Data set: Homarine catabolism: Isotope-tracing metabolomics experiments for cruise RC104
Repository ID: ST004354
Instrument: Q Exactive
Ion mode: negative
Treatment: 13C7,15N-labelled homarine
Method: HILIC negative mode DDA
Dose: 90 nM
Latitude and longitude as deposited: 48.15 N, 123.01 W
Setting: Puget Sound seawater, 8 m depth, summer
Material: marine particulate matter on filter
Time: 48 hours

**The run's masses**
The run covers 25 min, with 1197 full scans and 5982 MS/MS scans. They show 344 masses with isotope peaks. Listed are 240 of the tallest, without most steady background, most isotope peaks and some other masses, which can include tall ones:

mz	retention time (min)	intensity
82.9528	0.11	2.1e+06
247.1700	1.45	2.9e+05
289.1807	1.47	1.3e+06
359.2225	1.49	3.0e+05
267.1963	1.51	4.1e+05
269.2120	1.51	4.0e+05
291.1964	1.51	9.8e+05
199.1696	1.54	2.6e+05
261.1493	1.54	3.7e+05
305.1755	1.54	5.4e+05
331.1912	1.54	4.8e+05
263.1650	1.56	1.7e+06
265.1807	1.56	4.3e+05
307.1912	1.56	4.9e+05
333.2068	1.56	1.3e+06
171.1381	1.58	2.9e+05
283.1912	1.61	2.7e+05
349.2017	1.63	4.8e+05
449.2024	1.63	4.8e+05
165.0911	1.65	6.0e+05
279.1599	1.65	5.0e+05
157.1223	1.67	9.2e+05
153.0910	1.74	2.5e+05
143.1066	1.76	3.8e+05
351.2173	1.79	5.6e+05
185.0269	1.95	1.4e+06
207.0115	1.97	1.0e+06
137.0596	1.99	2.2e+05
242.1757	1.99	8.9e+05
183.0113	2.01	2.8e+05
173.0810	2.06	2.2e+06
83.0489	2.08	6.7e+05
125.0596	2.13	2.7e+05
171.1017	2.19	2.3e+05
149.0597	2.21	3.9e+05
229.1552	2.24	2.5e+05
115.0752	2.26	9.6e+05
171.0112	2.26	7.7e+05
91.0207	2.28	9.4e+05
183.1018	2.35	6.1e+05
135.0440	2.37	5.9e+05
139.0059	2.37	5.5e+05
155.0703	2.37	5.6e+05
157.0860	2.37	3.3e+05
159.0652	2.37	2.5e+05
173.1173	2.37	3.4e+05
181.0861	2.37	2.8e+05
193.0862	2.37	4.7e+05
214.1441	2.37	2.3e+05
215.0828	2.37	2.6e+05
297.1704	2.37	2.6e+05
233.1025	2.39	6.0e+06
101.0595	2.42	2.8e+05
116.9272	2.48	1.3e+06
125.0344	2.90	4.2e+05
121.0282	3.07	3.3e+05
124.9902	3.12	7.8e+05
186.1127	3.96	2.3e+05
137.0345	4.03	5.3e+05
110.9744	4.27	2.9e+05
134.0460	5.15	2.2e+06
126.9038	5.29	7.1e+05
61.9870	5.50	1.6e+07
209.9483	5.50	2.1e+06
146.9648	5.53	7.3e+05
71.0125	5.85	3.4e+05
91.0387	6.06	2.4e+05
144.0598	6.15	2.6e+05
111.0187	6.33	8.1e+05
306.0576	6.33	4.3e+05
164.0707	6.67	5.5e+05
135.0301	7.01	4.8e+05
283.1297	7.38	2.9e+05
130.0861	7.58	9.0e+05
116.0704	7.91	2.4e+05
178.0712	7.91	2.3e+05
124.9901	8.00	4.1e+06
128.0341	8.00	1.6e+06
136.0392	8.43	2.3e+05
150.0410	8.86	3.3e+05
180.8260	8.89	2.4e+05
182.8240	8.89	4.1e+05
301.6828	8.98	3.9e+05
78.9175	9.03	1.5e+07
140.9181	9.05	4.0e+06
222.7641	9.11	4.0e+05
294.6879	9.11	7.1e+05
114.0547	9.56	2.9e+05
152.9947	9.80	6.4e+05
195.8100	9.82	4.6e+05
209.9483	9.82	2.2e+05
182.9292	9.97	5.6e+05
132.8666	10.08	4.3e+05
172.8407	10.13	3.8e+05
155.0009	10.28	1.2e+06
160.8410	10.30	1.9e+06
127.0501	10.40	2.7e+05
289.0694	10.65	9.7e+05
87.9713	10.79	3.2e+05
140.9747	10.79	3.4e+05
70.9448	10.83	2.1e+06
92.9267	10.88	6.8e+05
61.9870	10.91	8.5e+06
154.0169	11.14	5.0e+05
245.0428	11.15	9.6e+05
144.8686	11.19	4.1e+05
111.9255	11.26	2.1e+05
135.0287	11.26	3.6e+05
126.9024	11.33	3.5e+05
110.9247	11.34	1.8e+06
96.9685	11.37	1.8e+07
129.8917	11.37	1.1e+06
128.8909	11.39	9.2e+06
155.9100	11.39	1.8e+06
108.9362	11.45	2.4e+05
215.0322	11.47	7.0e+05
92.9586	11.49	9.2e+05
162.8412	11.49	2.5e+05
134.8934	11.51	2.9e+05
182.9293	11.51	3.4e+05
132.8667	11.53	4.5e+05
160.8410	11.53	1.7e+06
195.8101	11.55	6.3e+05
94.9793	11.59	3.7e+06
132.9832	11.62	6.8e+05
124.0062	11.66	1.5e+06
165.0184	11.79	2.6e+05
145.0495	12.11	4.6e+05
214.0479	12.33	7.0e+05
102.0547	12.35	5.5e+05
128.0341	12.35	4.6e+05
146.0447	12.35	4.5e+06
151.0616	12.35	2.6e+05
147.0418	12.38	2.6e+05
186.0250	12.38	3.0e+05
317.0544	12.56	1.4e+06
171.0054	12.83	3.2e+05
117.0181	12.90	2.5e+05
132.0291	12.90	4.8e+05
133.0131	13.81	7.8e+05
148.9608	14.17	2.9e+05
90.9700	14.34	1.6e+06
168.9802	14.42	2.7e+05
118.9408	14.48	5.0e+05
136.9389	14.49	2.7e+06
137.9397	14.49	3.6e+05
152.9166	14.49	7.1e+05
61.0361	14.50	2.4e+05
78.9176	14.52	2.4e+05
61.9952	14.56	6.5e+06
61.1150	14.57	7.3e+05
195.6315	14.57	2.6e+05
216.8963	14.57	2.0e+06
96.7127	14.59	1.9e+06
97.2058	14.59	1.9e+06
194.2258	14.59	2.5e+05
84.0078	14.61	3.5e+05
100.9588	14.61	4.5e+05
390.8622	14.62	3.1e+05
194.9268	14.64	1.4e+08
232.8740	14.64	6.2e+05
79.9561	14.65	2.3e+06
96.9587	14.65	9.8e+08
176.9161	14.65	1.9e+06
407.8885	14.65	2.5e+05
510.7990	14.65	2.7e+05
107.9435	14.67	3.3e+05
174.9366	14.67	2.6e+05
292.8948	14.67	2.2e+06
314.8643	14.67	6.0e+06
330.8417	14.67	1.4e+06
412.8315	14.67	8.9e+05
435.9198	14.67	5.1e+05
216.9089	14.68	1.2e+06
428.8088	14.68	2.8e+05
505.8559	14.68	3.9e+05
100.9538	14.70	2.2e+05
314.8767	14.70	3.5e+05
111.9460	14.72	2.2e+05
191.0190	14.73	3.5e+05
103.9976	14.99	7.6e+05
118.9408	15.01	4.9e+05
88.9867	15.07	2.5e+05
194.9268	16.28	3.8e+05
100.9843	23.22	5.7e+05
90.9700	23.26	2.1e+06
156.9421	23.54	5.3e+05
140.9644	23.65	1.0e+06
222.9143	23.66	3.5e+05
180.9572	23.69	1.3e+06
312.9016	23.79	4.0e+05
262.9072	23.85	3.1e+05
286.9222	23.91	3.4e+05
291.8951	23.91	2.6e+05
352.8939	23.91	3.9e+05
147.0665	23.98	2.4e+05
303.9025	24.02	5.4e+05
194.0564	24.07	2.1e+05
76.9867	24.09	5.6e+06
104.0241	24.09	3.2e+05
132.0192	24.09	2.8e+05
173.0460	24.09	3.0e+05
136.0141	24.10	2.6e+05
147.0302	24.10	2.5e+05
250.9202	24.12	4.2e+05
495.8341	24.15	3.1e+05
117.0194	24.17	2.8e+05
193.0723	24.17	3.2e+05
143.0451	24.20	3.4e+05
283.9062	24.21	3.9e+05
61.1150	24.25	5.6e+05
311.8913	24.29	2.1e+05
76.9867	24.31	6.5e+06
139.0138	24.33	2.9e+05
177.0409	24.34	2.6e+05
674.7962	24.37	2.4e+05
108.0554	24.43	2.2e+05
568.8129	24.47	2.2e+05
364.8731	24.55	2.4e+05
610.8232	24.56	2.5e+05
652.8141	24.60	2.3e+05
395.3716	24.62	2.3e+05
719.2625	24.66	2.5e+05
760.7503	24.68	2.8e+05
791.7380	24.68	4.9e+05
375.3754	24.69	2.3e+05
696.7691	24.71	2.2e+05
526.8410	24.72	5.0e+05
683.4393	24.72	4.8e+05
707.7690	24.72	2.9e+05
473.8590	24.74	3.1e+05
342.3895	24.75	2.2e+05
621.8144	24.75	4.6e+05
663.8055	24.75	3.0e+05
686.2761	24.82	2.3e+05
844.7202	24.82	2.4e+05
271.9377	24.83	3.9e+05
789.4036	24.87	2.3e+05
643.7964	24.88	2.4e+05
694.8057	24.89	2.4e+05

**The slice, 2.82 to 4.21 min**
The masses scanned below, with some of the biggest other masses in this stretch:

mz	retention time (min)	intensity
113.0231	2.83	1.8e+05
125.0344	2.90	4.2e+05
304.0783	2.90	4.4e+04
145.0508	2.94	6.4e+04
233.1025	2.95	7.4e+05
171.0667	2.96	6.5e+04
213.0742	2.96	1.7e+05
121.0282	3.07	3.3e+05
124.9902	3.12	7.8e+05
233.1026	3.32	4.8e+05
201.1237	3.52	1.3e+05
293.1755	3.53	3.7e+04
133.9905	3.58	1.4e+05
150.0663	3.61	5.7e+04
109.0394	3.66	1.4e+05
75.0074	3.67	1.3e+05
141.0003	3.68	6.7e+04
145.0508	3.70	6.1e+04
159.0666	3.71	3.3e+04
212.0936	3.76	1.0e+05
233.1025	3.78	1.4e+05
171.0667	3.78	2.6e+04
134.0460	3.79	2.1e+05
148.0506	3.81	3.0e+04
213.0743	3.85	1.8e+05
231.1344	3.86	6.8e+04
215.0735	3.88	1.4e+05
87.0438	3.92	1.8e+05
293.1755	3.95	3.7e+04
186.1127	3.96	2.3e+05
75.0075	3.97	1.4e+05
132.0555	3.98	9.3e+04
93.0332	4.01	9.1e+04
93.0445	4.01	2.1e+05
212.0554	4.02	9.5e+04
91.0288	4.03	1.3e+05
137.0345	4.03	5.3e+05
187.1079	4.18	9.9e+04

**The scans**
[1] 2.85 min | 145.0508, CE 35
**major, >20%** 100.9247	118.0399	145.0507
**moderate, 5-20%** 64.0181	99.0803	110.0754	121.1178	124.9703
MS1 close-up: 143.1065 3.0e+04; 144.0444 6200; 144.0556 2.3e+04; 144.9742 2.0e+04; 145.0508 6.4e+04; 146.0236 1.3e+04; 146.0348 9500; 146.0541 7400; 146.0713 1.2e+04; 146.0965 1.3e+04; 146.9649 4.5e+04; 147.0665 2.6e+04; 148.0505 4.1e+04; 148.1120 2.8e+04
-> Losses from the precursor: HCN to 118.0399. Small ions: 118.0399 C6H4N3-, 64.0181 C4H2N-. Formula: undetermined. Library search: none.

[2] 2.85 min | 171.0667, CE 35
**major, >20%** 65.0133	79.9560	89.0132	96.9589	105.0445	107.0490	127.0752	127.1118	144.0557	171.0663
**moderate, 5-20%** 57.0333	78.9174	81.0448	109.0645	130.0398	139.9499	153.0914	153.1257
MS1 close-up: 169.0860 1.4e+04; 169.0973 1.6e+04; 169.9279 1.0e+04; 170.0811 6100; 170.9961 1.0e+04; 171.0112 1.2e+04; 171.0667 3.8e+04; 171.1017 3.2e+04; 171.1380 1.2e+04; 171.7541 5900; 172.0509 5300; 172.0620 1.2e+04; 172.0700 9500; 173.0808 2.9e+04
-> Losses from the precursor: HCN to 144.0557, CO2 to 127.0752, CH2O2 + H2O to 107.0490. Small ions: 130.0398 C7H4N3-, 127.0752 C7H11O2-, 107.0490 C7H7O-, 81.0448 C4H5N2-, 57.0333 C3H5O-. Formula: undetermined. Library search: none. The spectrum may be mixed.

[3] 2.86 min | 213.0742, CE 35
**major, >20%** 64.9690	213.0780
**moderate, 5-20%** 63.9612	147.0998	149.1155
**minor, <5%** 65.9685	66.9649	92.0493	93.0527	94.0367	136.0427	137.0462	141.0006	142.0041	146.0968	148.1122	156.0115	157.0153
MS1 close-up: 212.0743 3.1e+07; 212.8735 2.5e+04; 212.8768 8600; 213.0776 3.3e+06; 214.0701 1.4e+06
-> Small ions: 92.0493 C6H6N-. Formula: undetermined. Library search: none. The spectrum may be mixed.

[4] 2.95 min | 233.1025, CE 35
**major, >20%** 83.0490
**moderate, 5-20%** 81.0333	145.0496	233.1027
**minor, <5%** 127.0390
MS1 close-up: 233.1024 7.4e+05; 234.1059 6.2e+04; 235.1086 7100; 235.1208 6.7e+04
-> Best ion formula, uncertain: C10H17O6-. Confidence 0.72. Class: Hydroxy acids and derivatives.
Candidates for C10H18O6 [M-H]-, with the chance of each: 0.16 6-[2-(2-hydroxyethoxy)ethoxy]-6-oxohexanoic acid, O=C(O)CCCCC(=O)OCCOCCO; 0.03 6-(2,4-dihydroxybutoxy)-6-oxohexanoic acid, O=C(O)CCCCC(=O)OCC(O)CCO; 0.81 other
Peak formulas, by exact mass: m/z 81.0333 C5H5O-; m/z 83.0490 C5H7O-; m/z 127.0390 C6H7O3-; m/z 145.0496 C6H9O4- (C4H8O2 lost); m/z 233.1027 precursor

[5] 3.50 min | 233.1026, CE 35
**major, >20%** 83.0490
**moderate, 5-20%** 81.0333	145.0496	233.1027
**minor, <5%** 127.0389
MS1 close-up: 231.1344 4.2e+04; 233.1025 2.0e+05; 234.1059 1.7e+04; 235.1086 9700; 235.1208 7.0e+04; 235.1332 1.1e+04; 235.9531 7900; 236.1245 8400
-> Best ion formula, uncertain: C10H17O6-. Confidence 0.72.
Candidates for C10H18O6 [M-H]-, with the chance of each: 0.16 6-[2-(2-hydroxyethoxy)ethoxy]-6-oxohexanoic acid, O=C(O)CCCCC(=O)OCCOCCO; 0.03 6-(2,4-dihydroxybutoxy)-6-oxohexanoic acid, O=C(O)CCCCC(=O)OCC(O)CCO; 0.81 other
Peak formulas, by exact mass: m/z 81.0333 C5H5O-; m/z 83.0490 C5H7O-; m/z 145.0496 C6H9O4- (C4H8O2 lost); m/z 233.1027 precursor

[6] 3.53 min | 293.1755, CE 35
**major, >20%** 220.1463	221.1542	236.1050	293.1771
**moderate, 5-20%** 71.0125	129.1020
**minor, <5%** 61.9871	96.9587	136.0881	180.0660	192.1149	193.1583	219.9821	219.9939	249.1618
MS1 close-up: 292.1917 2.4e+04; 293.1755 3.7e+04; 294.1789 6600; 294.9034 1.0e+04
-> Composition C17H25O4-; not identified further. This scan alone may not settle the call.

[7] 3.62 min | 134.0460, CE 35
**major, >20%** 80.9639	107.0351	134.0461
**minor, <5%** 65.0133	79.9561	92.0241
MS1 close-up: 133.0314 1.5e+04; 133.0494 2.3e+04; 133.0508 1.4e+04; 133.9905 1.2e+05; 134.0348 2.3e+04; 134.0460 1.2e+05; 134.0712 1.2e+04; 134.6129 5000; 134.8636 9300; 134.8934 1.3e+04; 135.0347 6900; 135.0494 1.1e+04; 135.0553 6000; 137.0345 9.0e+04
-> Losses from the precursor: HCN to 107.0351. Small ions: 107.0351 C4H3N4-, 92.0241 C4H2N3-. Formula: undetermined. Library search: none. The spectrum may be mixed.

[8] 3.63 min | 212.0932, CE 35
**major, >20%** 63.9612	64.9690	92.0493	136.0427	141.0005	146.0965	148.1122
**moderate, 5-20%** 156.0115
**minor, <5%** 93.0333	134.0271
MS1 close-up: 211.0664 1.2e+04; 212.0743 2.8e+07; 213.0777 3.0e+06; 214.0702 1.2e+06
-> Small ions: 148.1122 C10H14N-, 146.0965 C10H12N-, 92.0493 C6H6N-. Formula: undetermined. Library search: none. The spectrum may be mixed.

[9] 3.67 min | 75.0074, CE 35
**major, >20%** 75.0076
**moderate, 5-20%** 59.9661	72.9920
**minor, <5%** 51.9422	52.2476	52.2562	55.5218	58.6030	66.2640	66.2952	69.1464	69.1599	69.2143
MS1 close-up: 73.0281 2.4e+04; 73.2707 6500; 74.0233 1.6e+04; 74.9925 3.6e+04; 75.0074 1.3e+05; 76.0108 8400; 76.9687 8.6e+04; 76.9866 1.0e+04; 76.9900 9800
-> Likely inorganic or metal-containing ion. Confidence 0.80.

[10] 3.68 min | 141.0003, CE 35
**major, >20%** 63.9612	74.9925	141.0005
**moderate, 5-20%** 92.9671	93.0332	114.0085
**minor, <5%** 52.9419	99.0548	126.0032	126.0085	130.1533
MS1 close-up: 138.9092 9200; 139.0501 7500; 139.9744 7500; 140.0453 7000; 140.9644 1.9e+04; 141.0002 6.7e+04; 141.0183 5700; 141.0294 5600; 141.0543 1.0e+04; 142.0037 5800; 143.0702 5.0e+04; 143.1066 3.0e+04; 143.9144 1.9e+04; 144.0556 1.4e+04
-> Likely inorganic or metal-containing ion. This scan alone may not settle the call. Confidence 0.78.

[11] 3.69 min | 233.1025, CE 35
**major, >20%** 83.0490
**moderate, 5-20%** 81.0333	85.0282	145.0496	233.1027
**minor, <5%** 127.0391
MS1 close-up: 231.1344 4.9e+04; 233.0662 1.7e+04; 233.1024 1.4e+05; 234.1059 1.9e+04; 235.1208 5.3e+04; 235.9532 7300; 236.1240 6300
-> Best ion formula, uncertain: C10H17O6-. Confidence 0.72. Class: Hydroxy acids and derivatives.
Candidates for C10H18O6 [M-H]-, with the chance of each: 0.16 6-[2-(2-hydroxyethoxy)ethoxy]-6-oxohexanoic acid, O=C(O)CCCCC(=O)OCCOCCO; 0.03 6-(2,4-dihydroxybutoxy)-6-oxohexanoic acid, O=C(O)CCCCC(=O)OCC(O)CCO; 0.81 other
Peak formulas, by exact mass: m/z 81.0333 C5H5O-; m/z 83.0490 C5H7O-; m/z 85.0282 C4H5O2-; m/z 145.0496 C6H9O4- (C4H8O2 lost); m/z 233.1027 precursor

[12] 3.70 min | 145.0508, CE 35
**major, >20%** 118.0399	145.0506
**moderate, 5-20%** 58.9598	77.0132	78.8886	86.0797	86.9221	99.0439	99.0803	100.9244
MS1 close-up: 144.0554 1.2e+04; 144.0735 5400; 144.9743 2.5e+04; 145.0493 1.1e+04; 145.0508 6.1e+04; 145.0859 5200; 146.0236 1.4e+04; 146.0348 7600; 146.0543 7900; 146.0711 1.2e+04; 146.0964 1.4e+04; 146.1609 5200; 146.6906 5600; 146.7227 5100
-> Losses from the precursor: HCN to 118.0399, CH2O2 to 99.0439. Small ions: 118.0399 C6H4N3-. Formula: undetermined. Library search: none.

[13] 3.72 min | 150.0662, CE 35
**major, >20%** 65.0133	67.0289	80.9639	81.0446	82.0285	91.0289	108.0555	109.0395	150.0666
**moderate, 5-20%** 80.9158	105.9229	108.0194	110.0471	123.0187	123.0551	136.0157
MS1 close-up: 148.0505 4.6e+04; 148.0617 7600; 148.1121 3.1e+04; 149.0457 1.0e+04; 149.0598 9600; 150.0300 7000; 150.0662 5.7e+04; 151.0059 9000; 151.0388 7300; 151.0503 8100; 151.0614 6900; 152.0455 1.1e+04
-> Losses from the precursor: HCN to 123.0551, C2H2O to 108.0555, C3H6 to 108.0194. Small ions: 123.0551 C6H7N2O-, 109.0395 C5H5N2O-, 108.0555 C5H6N3-, 108.0194 C4H2N3O-, 91.0289 C5H3N2-, 82.0285 C4H4NO-, 81.0446 C4H5N2-, 67.0289 C3H3N2-. Formula: undetermined. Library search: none.

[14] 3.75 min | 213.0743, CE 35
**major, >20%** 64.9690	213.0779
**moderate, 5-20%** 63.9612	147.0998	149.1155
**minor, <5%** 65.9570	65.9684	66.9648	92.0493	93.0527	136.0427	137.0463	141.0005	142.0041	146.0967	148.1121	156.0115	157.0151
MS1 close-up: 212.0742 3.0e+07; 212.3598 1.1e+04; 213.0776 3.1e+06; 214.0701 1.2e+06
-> Small ions: 92.0493 C6H6N-. Formula: undetermined. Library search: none. The spectrum may be mixed.

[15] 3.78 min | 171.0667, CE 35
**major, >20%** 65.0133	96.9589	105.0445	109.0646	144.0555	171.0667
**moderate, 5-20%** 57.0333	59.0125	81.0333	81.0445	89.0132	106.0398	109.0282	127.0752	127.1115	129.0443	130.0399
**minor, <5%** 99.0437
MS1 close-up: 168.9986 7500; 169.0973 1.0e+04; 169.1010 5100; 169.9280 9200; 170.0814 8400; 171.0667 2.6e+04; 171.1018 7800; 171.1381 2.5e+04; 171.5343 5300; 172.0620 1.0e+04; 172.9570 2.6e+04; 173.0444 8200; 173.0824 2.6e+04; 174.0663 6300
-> Best ion formula, uncertain: C9H7N4-. Possibly formed in the source. Confidence 0.88. The spectrum may be mixed.
Peak formulas, by exact mass: m/z 65.0133 C3HN2-; m/z 81.0333 C3H3N3-•; m/z 105.0445 C6H5N2- (C3H2N2 lost); m/z 106.0398 C5H4N3- (C4H3N lost); m/z 129.0443 C8H5N2- (CH2N2 lost); m/z 130.0399 C7H4N3- (C2H3N lost); m/z 144.0555 C8H6N3- (HCN lost); m/z 171.0667 precursor

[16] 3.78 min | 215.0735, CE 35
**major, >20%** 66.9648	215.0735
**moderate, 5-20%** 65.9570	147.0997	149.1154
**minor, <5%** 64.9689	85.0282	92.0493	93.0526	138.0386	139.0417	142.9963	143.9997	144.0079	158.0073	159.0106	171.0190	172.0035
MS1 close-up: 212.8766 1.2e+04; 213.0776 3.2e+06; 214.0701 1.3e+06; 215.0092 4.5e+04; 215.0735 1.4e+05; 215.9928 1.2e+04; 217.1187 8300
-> Losses from the precursor: C4H8 to 159.0106. Small ions: 85.0282 C4H5O2-. Formula: undetermined. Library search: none.

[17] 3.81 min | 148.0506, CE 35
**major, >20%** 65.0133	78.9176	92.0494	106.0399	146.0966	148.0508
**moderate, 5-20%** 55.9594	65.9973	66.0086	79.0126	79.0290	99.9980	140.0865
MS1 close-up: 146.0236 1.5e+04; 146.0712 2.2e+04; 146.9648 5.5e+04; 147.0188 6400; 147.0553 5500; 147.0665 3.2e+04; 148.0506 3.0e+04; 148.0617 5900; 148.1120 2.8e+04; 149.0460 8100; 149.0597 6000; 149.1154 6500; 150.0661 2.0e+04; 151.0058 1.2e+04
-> Losses from the precursor: C2H2O to 106.0399. Small ions: 106.0399 C5H4N3-, 92.0494 C6H6N-, 79.0290 C4H3N2-. Formula: undetermined. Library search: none. The spectrum may be mixed.

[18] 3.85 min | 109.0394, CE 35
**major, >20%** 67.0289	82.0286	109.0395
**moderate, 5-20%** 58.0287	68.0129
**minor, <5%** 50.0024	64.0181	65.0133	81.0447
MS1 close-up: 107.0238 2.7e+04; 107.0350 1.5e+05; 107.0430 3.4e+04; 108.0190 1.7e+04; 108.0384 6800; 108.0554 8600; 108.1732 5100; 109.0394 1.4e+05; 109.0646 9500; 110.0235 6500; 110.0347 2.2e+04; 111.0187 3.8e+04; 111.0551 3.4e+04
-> Losses from the precursor: HCN to 82.0286, C2H2O to 67.0289. Small ions: 82.0286 C4H4NO-, 68.0129 C3H2NO-, 67.0289 C3H3N2-. Formula: undetermined. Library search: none.

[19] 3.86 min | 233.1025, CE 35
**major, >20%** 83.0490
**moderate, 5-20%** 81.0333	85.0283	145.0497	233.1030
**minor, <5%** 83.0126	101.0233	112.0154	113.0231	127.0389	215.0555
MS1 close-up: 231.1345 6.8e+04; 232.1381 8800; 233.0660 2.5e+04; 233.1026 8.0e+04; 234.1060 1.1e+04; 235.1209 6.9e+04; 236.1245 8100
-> Best ion formula, uncertain: C10H17O6-. Confidence 0.72. Class: Hydroxy acids and derivatives.
Peak formulas, by exact mass: m/z 81.0333 C5H5O-; m/z 83.0490 C5H7O-; m/z 85.0283 C4H5O2-; m/z 145.0497 C6H9O4- (C4H8O2 lost); m/z 233.1030 precursor

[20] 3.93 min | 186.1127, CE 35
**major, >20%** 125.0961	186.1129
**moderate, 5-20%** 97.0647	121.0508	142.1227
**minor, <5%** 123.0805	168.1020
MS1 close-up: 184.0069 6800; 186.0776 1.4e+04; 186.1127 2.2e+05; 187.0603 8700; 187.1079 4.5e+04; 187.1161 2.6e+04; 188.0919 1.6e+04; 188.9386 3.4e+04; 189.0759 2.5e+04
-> Tentatively 9-amino-9-oxononanoic acid, NC(=O)CCCCCCCC(=O)O (C9H17NO3, [M-H]-). Confidence 0.52.
Candidates for C9H17NO3 [M-H]-, with the chance of each: 0.52 9-amino-9-oxononanoic acid, NC(=O)CCCCCCCC(=O)O; 0.04 8-amino-2-methyl-8-oxooctanoic acid, CC(CCCCCC(N)=O)C(=O)O; 0.44 other
Peak formulas, by exact mass: m/z 97.0647 C6H9O- (C3H7NO2 lost); m/z 125.0961 C8H13O- (CH3NO2 lost); m/z 142.1227 C8H16NO- (CO2 lost); m/z 186.1129 precursor

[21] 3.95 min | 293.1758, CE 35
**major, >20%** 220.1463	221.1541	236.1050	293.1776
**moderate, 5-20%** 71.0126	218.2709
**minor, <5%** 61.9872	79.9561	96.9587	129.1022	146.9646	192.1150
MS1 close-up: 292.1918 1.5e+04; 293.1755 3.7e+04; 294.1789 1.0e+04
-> Composition C17H25O4-; not identified further. This scan alone may not settle the call.

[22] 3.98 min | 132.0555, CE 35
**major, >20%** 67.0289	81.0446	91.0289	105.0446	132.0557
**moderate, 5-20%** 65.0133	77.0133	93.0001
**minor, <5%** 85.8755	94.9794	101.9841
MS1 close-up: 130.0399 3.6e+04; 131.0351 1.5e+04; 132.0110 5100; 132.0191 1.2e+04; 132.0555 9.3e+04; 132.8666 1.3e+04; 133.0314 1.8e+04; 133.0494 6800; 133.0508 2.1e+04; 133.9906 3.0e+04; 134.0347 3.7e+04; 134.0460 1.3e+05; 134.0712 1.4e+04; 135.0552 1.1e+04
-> Losses from the precursor: HCN to 105.0446. Small ions: 105.0446 C6H5N2-, 91.0289 C5H3N2-. Formula: undetermined. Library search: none.

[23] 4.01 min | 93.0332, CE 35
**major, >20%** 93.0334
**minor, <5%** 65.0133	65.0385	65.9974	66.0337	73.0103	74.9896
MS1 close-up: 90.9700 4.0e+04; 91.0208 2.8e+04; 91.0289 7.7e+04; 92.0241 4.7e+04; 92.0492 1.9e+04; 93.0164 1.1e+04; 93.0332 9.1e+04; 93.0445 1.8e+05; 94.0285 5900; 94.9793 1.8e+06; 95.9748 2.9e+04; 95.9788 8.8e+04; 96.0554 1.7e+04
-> Small ions: 65.0385 C5H5-. Formula: undetermined. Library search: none. The spectrum may be mixed.

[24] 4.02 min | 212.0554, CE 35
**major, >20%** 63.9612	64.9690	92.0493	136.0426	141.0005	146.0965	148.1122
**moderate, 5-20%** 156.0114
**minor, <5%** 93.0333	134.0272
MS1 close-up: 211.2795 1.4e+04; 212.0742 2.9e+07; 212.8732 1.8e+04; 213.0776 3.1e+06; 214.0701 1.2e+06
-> Best ion formula, uncertain: C9H10NO5-. This spectrum alone may not be enough to confirm it. The spectrum may be mixed.

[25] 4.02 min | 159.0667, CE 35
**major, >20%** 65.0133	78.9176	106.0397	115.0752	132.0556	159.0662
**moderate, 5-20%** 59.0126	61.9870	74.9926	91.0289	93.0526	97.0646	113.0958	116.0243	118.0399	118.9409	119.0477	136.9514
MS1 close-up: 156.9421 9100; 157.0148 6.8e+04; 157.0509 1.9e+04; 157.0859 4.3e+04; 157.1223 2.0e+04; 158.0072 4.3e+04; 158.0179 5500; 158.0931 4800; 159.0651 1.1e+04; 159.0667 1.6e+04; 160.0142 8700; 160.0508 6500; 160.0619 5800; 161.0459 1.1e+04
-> Best ion formula, uncertain: C8H7N4-. This scan alone may not settle the call.

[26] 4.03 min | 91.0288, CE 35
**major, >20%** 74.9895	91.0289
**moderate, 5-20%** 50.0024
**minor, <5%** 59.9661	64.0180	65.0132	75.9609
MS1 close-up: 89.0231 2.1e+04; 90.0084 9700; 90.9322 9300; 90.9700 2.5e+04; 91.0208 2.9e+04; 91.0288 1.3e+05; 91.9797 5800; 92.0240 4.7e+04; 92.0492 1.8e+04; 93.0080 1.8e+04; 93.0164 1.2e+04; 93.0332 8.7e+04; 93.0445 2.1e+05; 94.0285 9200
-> Losses from the precursor: HCN to 64.0180. Small ions: 64.0180 C4H2N-. Formula: undetermined. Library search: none.

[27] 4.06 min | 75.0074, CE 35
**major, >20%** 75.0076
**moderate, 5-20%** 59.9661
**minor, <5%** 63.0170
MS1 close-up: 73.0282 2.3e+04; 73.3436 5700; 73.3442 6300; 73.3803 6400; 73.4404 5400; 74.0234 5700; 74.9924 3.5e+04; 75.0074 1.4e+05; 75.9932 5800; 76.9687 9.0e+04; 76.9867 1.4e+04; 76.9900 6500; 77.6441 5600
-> Likely inorganic or metal-containing ion. This scan alone may not settle the call. Confidence 0.78.

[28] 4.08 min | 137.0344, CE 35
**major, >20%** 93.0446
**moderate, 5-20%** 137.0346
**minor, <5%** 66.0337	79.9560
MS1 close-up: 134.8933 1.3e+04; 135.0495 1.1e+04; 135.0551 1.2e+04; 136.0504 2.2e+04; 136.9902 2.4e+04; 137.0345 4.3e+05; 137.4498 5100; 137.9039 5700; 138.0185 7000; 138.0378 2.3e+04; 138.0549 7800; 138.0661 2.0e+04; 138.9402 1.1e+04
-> Composition C6H5N2O2-; not identified further. Confidence 0.91.
Peak formulas, by exact mass: m/z 93.0446 C5H5N2- (CO2 lost); m/z 137.0346 precursor

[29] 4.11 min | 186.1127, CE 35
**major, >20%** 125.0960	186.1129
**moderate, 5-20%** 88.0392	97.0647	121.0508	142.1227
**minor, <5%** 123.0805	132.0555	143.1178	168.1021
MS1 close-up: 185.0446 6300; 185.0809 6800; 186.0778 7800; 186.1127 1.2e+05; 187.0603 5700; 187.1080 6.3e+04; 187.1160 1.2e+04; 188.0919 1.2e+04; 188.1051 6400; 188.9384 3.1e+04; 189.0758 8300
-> Likely formula C9H17NO3 ([M-H]-, ion C9H16NO3-). Confidence 0.85.
Peak formulas, by exact mass: m/z 88.0392 C3H6NO2- (C6H10O lost); m/z 97.0647 C6H9O- (C3H7NO2 lost); m/z 125.0960 C8H13O- (CH3NO2 lost); m/z 142.1227 C8H16NO- (CO2 lost); m/z 186.1129 precursor

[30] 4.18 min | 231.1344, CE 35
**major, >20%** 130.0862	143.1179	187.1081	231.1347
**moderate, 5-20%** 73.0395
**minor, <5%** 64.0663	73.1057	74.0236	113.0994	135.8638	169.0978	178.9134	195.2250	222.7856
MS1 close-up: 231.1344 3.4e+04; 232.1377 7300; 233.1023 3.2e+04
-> Small ions: 143.1179 C7H15N2O-, 130.0862 C6H12NO2-, 73.0395 C2H5N2O-. Formula: undetermined. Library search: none.

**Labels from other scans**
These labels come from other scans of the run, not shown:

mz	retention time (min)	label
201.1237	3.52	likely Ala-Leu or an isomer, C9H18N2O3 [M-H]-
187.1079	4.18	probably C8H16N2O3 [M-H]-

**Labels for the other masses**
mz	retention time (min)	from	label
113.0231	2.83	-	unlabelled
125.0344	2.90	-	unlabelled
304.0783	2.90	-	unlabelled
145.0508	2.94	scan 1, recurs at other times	unlabelled (perhaps background, or a peak's tail)
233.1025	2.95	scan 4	tentatively C10H17O6-
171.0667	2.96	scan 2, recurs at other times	unlabelled (perhaps background, or a peak's tail)
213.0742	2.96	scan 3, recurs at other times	unlabelled (perhaps background, or a peak's tail)
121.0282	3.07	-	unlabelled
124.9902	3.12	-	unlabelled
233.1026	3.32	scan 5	tentatively C10H17O6-
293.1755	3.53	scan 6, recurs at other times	probably C17H25O4- (perhaps background, or a peak's tail)
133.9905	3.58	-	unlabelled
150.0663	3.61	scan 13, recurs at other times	unlabelled (perhaps background, or a peak's tail)
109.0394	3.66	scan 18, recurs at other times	unlabelled (perhaps background, or a peak's tail)
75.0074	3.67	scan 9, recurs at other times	probably an inorganic or metal-containing ion (perhaps background, or a peak's tail)
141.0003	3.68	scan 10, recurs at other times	probably an inorganic or metal-containing ion (perhaps background, or a peak's tail)
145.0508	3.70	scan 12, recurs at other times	unlabelled (perhaps background, or a peak's tail)
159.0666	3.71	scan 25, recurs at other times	tentatively C8H7N4- (perhaps background, or a peak's tail)
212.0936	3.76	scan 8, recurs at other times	unlabelled (perhaps background, or a peak's tail)
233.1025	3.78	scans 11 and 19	tentatively C10H17O6-
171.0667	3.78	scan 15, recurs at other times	tentatively C9H7N4- (the spectrum may be mixed) (perhaps background, or a peak's tail)
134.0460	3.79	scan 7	unlabelled
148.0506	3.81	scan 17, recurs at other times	unlabelled (perhaps background, or a peak's tail)
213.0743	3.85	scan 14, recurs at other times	unlabelled (perhaps background, or a peak's tail)
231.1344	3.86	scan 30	unlabelled
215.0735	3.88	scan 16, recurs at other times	unlabelled (perhaps background, or a peak's tail)
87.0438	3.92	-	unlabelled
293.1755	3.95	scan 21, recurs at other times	probably C17H25O4- (perhaps background, or a peak's tail)
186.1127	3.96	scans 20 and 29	tentatively 9-amino-9-oxononanoic acid, C9H17NO3 [M-H]-
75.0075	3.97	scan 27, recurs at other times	probably an inorganic or metal-containing ion (perhaps background, or a peak's tail)
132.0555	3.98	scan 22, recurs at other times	unlabelled (perhaps background, or a peak's tail)
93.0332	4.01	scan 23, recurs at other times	unlabelled (perhaps background, or a peak's tail)
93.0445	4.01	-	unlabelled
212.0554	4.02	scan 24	tentatively C9H10NO5- (the spectrum may be mixed)
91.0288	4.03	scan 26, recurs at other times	unlabelled (perhaps background, or a peak's tail)
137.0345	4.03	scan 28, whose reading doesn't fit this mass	unlabelled